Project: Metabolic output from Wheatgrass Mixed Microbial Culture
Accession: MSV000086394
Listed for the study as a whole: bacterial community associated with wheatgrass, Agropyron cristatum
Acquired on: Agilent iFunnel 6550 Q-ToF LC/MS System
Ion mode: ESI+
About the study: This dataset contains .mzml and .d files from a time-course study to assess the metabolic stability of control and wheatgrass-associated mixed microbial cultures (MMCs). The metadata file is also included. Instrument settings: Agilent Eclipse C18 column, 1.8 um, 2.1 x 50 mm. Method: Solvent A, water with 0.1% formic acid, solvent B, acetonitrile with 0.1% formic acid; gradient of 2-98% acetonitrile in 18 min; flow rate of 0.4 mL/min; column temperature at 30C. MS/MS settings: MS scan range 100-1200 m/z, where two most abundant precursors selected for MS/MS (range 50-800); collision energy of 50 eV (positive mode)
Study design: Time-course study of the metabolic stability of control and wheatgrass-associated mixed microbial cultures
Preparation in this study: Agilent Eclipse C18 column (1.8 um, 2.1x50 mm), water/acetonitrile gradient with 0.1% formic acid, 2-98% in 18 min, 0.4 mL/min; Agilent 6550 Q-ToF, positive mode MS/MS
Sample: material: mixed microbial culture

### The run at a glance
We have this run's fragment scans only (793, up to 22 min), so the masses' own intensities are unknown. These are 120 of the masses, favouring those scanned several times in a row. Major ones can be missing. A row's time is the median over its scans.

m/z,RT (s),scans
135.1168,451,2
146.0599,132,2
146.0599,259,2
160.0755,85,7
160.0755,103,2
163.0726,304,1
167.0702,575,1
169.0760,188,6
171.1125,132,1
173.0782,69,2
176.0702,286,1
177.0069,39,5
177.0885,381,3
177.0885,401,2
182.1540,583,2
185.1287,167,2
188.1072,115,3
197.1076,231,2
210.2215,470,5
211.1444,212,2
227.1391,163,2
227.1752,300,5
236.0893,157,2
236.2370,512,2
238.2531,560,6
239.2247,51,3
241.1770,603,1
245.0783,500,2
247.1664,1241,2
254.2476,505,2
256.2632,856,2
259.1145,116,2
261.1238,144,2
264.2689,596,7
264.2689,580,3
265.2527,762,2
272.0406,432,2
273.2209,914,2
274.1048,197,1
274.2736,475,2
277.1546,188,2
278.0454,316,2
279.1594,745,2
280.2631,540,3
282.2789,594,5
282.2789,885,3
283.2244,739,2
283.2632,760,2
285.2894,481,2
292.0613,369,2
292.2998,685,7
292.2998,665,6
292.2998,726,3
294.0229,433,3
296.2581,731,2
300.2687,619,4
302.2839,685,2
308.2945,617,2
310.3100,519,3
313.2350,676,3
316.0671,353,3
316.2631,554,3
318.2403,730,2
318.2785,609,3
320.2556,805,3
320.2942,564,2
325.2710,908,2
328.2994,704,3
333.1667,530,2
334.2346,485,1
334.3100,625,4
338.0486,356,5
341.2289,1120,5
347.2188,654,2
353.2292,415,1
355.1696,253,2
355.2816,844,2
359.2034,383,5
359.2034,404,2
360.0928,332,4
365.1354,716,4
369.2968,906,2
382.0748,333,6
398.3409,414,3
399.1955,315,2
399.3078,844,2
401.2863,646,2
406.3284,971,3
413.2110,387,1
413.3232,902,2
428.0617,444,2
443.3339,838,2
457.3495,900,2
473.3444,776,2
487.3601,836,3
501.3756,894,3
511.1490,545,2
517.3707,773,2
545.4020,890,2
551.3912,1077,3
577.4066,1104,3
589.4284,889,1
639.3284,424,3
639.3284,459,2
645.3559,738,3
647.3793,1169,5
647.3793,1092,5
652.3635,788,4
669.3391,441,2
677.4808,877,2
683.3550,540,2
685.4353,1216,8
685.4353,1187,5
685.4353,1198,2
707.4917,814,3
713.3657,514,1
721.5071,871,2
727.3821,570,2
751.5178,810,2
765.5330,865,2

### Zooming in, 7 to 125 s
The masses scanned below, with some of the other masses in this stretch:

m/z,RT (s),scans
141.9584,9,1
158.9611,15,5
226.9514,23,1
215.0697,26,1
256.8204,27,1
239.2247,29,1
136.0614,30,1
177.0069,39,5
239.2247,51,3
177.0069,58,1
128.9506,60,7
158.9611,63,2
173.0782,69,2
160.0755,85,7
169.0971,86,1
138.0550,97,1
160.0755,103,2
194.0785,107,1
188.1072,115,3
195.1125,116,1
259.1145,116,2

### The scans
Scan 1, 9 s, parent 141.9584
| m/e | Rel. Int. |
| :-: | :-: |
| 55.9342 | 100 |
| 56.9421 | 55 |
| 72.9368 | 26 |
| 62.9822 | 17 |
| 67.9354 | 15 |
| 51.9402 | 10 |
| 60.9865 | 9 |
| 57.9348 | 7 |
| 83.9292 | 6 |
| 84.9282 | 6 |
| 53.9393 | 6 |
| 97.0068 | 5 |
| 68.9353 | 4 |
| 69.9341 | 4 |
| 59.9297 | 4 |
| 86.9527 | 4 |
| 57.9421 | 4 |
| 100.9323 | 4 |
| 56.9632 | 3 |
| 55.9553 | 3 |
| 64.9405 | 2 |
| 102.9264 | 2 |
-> Reads as inorganic or metal-containing ion.

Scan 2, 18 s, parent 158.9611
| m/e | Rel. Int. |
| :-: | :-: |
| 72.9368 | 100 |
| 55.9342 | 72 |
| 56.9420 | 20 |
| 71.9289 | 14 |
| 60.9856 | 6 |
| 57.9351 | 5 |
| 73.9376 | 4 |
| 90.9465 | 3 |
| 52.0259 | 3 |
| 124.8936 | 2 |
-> Reads as inorganic or metal-containing ion.

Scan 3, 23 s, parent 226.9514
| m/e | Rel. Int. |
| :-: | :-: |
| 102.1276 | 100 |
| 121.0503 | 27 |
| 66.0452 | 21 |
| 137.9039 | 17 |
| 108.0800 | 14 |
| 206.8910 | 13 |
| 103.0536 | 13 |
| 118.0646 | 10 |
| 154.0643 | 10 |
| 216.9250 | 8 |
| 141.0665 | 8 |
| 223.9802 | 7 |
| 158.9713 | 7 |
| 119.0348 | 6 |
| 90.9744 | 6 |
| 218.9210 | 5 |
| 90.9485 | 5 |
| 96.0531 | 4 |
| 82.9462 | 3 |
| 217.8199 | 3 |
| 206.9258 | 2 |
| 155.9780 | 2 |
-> No confident match or formula.

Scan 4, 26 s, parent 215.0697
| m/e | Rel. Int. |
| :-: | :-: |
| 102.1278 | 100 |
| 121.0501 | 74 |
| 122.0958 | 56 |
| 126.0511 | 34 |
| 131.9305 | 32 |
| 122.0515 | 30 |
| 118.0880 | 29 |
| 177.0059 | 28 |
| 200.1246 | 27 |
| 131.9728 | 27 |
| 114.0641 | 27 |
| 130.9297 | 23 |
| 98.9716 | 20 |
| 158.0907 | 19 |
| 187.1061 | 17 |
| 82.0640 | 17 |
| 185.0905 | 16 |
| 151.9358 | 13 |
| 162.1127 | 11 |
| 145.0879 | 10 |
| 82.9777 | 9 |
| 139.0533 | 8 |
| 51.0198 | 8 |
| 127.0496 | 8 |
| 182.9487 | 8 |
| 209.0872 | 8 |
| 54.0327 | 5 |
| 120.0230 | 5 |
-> Unknown.

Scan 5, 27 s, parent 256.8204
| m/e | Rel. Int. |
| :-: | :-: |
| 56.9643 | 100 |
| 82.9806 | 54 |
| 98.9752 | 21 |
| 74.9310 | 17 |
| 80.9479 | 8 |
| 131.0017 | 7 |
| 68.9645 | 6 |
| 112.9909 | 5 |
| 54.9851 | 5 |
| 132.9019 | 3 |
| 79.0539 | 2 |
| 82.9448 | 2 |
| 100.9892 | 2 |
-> Reads as inorganic or metal-containing ion.

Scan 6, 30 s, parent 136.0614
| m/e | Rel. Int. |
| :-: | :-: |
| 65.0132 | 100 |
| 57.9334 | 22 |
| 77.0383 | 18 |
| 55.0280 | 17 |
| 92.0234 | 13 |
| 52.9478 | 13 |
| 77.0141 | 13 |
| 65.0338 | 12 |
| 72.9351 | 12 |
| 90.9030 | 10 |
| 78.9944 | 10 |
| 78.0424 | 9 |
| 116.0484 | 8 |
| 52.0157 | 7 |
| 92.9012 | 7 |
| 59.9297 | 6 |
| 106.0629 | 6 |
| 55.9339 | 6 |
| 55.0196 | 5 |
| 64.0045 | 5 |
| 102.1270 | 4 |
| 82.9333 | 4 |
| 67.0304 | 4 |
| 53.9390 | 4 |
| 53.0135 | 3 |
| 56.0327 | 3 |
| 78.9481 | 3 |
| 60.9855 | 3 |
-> Composition C5H6N5+; not identified further.
Assigned peaks:
  55.0280: C2H3N2+ loss of C3H3N3
  65.0132: C3HN2+ loss of C2H5N3
  77.0141: C4HN2+ loss of CH5N3
  92.0234: C4H2N3+ loss of CH4N2

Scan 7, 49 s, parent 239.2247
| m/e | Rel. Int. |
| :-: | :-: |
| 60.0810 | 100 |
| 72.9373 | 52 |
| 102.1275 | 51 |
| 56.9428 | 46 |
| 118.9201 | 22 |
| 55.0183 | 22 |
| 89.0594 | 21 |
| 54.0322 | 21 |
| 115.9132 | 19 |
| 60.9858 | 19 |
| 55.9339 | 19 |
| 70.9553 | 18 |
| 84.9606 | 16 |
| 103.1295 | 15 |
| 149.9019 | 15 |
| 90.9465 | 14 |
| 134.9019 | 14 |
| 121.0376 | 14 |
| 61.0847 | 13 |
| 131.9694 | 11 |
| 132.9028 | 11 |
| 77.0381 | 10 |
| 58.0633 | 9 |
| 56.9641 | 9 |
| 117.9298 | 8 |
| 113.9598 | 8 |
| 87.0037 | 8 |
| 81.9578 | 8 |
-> Small ions: 102.1275 C6H16N+, 60.0810 C3H10N+.

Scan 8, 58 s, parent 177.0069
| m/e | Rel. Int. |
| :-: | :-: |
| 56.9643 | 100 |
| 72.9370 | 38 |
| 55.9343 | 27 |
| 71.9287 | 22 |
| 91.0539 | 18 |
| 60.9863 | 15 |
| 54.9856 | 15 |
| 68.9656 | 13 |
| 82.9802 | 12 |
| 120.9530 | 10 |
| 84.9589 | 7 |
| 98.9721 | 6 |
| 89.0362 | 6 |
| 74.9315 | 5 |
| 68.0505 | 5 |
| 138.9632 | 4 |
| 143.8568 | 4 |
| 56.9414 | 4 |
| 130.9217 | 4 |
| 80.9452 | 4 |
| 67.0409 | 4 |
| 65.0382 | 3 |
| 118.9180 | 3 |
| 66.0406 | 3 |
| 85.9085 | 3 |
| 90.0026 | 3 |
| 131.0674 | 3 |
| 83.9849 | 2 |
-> Reads as inorganic or metal-containing ion.

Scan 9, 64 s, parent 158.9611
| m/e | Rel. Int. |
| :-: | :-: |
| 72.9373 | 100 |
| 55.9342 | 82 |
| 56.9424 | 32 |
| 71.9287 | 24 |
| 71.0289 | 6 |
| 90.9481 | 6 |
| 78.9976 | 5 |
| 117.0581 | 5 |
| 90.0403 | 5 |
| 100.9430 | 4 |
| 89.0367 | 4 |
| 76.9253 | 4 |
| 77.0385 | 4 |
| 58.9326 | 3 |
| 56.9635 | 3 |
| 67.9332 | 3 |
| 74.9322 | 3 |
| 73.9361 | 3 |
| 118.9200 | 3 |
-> Reads as inorganic or metal-containing ion.

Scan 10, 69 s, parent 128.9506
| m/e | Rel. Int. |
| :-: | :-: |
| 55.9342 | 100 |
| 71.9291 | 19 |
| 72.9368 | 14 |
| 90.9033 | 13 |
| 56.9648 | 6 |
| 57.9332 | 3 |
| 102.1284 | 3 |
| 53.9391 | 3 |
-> Reads as inorganic or metal-containing ion.

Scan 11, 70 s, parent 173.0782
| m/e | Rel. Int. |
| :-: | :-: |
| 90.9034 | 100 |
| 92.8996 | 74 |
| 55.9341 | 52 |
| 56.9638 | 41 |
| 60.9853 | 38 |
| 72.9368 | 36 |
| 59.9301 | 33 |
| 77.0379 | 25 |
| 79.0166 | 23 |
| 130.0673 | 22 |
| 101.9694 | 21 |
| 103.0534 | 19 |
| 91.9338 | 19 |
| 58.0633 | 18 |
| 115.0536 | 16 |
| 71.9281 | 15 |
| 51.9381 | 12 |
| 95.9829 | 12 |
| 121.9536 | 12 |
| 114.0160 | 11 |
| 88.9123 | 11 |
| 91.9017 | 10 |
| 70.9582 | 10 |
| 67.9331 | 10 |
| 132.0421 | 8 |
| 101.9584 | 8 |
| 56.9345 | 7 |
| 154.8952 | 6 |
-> Unassigned.

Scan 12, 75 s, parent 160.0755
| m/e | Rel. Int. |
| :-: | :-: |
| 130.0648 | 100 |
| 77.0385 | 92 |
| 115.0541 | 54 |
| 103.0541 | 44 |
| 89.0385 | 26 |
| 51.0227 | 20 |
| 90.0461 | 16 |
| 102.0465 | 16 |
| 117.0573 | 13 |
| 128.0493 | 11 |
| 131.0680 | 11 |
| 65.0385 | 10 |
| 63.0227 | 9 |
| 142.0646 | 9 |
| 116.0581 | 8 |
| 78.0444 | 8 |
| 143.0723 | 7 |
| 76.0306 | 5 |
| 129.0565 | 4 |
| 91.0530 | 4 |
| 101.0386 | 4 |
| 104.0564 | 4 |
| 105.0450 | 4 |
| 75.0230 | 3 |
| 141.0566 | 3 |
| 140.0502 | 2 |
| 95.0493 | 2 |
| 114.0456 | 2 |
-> Ion C10H10NO+, likely [M+H]+ of C10H9NO; structure open.
Assigned peaks:
  51.0227: C4H3+
  63.0227: C5H3+ loss of C5H7NO
  65.0385: C5H5+ loss of C5H5NO
  77.0385: C6H5+ loss of C4H5NO
  89.0385: C7H5+ loss of C3H5NO
  90.0461: C7H6+•
  102.0465: C8H6+•
  103.0541: C8H7+ loss of C2H3NO
  115.0541: C9H7+ loss of CH3NO
  128.0493: C9H6N+ loss of CH4O
  130.0648: C9H8N+ loss of CH2O
  142.0646: C10H8N+ loss of H2O

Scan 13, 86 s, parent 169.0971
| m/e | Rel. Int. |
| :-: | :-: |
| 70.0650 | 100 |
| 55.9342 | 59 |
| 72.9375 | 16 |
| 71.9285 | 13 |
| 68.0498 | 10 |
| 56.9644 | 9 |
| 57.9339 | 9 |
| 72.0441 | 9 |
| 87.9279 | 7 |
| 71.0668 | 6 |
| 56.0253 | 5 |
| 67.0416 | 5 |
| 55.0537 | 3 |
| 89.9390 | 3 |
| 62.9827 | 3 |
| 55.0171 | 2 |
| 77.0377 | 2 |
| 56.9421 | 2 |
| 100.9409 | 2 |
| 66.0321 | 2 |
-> Composition C8H13N2O2+; not identified further.
Ranked candidates for C8H12N2O2 [M+H]+:
  N-prop-2-enoylpyrrolidine-2-carboxamide, C=CC(=O)NC(=O)C1CCCN1 (0.06)
  Cyclo(-Ala-Pro), CC1N=C(O)C2CCCN2C1=O (0.05)
  something else (0.89)
Assigned peaks:
  68.0498: C4H6N+
  70.0650: C4H8N+ loss of C4H5NO2
  72.0441: C3H6NO+ loss of C5H7NO

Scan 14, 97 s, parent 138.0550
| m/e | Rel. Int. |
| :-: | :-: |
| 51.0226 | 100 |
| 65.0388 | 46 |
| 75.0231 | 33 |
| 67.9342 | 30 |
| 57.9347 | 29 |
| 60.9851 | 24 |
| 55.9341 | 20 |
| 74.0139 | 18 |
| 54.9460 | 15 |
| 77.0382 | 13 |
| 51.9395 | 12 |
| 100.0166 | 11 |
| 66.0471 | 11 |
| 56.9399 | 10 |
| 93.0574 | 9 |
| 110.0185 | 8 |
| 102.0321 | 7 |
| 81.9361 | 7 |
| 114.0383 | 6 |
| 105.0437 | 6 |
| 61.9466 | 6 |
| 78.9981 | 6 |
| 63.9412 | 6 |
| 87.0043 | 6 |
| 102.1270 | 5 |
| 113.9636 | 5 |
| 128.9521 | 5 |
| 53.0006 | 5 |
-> Composition C7H8NO2+; not identified further.
Assigned peaks:
  51.0226: C4H3+ loss of C3H5NO2
  65.0388: C5H5+ loss of C2H3NO2
  77.0382: C6H5+ loss of CH3NO2

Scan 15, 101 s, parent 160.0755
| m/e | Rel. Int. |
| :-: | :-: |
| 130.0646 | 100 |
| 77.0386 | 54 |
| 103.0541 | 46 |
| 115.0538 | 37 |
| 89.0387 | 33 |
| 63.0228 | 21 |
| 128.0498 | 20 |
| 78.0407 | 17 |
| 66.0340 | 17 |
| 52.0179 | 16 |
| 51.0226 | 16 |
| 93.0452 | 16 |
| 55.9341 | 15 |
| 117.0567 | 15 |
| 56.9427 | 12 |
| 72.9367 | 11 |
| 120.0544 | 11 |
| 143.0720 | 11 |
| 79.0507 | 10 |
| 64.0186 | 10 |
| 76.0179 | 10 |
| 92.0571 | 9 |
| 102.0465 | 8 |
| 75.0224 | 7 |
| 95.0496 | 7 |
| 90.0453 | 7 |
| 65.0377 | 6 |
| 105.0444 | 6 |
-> Ion C10H10NO+, likely [M+H]+ of C10H9NO; structure open.
Assigned peaks:
  51.0226: C4H3+
  52.0179: C3H2N+
  63.0228: C5H3+ loss of C5H7NO
  64.0186: C4H2N+ loss of C6H8O
  65.0377: C5H5+ loss of C5H5NO
  66.0340: C4H4N+ loss of C6H6O
  77.0386: C6H5+ loss of C4H5NO
  89.0387: C7H5+ loss of C3H5NO
  95.0496: C6H7O+ loss of C4H3N
  103.0541: C8H7+ loss of C2H3NO
  115.0538: C9H7+ loss of CH3NO
  117.0567: C8H7N+•
  128.0498: C9H6N+ loss of CH4O
  130.0646: C9H8N+ loss of CH2O
  143.0720: C10H9N+•

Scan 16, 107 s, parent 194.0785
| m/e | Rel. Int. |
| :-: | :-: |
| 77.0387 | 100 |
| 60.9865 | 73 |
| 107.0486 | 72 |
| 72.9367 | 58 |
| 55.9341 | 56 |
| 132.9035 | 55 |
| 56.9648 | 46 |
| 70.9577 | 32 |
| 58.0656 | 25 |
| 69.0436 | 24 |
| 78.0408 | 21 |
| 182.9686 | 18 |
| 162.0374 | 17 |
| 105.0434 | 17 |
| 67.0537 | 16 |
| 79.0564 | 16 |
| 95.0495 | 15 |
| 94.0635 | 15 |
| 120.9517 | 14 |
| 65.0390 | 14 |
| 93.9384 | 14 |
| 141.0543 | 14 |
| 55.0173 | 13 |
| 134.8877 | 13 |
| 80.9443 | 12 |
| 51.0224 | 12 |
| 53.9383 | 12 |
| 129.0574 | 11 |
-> Small ions: 141.0543 C7H9O3+, 95.0495 C6H7O+, 67.0537 C5H7+, 65.0390 C5H5+, 58.0656 C3H8N+, 55.0173 C3H3O+, 51.0224 C4H3+.

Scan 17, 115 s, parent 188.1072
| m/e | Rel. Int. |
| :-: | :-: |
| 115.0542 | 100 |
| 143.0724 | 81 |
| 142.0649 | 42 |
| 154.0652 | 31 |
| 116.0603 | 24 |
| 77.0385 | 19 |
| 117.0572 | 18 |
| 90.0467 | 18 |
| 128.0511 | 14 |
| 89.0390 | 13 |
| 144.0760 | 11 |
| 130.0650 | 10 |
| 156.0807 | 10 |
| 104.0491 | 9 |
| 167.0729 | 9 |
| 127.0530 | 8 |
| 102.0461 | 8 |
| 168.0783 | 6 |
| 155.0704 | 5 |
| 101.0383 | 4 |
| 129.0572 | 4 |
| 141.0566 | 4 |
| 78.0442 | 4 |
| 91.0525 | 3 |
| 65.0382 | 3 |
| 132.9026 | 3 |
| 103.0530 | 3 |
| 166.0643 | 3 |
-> Ion C12H14NO+, likely [M+H]+ of C12H13NO; structure open.
Ranked candidates for C12H13NO [M+H]+:
  3-quinolin-4-ylpropan-1-ol, OCCCc1ccnc2ccccc12 (0.43)
  something else (0.57)
Assigned peaks:
  77.0385: C6H5+
  89.0390: C7H5+ loss of C5H9NO
  90.0467: C7H6+•
  101.0383: C8H5+ loss of C4H9NO
  104.0491: C7H6N+ loss of C5H8O
  115.0542: C9H7+ loss of C3H7NO
  130.0650: C9H8N+ loss of C3H6O
  142.0649: C10H8N+ loss of C2H6O
  143.0724: C10H9N+•
  154.0652: C11H8N+
  156.0807: C11H10N+ loss of CH4O

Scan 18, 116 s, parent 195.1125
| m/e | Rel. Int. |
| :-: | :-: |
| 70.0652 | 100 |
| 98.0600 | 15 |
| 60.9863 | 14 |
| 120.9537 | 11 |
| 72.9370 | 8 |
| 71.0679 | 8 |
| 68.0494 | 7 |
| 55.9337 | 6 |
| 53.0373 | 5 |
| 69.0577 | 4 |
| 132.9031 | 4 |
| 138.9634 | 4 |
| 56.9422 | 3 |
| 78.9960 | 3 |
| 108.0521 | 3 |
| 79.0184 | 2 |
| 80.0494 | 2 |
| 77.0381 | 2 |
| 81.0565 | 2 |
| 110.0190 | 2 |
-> Composition C10H15N2O2+; not identified further.
Assigned peaks:
  68.0494: C4H6N+
  70.0652: C4H8N+
  98.0600: C5H8NO+ loss of C5H7NO

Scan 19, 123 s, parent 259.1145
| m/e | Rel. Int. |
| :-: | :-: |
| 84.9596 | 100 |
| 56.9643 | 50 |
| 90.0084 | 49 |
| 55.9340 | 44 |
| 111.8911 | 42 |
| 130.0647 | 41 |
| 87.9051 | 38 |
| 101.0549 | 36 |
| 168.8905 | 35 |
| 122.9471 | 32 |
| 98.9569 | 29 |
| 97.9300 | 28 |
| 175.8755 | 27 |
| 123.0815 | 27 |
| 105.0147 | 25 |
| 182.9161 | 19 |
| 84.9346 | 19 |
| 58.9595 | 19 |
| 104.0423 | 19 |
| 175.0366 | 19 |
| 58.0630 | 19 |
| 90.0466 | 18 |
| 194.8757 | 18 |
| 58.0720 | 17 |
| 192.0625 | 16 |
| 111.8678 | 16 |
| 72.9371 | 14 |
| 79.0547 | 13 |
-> Small ions: 130.0647 C9H8N+, 79.0547 C6H7+. Often a marker: 130.0647 (indole methylene); isomers are possible.

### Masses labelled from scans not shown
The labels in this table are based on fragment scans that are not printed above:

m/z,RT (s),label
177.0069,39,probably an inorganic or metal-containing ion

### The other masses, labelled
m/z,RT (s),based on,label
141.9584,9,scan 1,probably an inorganic or metal-containing ion
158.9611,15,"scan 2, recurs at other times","probably an inorganic or metal-containing ion (perhaps background, or a peak's tail)"
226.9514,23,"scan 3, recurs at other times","no label (perhaps background, or a peak's tail)"
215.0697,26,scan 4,no label
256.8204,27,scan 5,probably an inorganic or metal-containing ion
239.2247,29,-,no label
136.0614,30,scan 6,C5H6N5+
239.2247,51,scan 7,no label
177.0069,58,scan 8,probably an inorganic or metal-containing ion
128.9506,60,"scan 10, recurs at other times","probably an inorganic or metal-containing ion (perhaps background, or a peak's tail)"
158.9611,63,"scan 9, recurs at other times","probably an inorganic or metal-containing ion (perhaps background, or a peak's tail)"
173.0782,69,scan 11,no label
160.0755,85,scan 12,probably C10H9NO [M+H]+
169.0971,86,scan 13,C8H13N2O2+
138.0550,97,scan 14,C7H8NO2+
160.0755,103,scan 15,probably C10H9NO [M+H]+
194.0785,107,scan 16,no label
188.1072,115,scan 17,probably C12H13NO [M+H]+
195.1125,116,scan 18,C10H15N2O2+
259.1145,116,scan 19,no label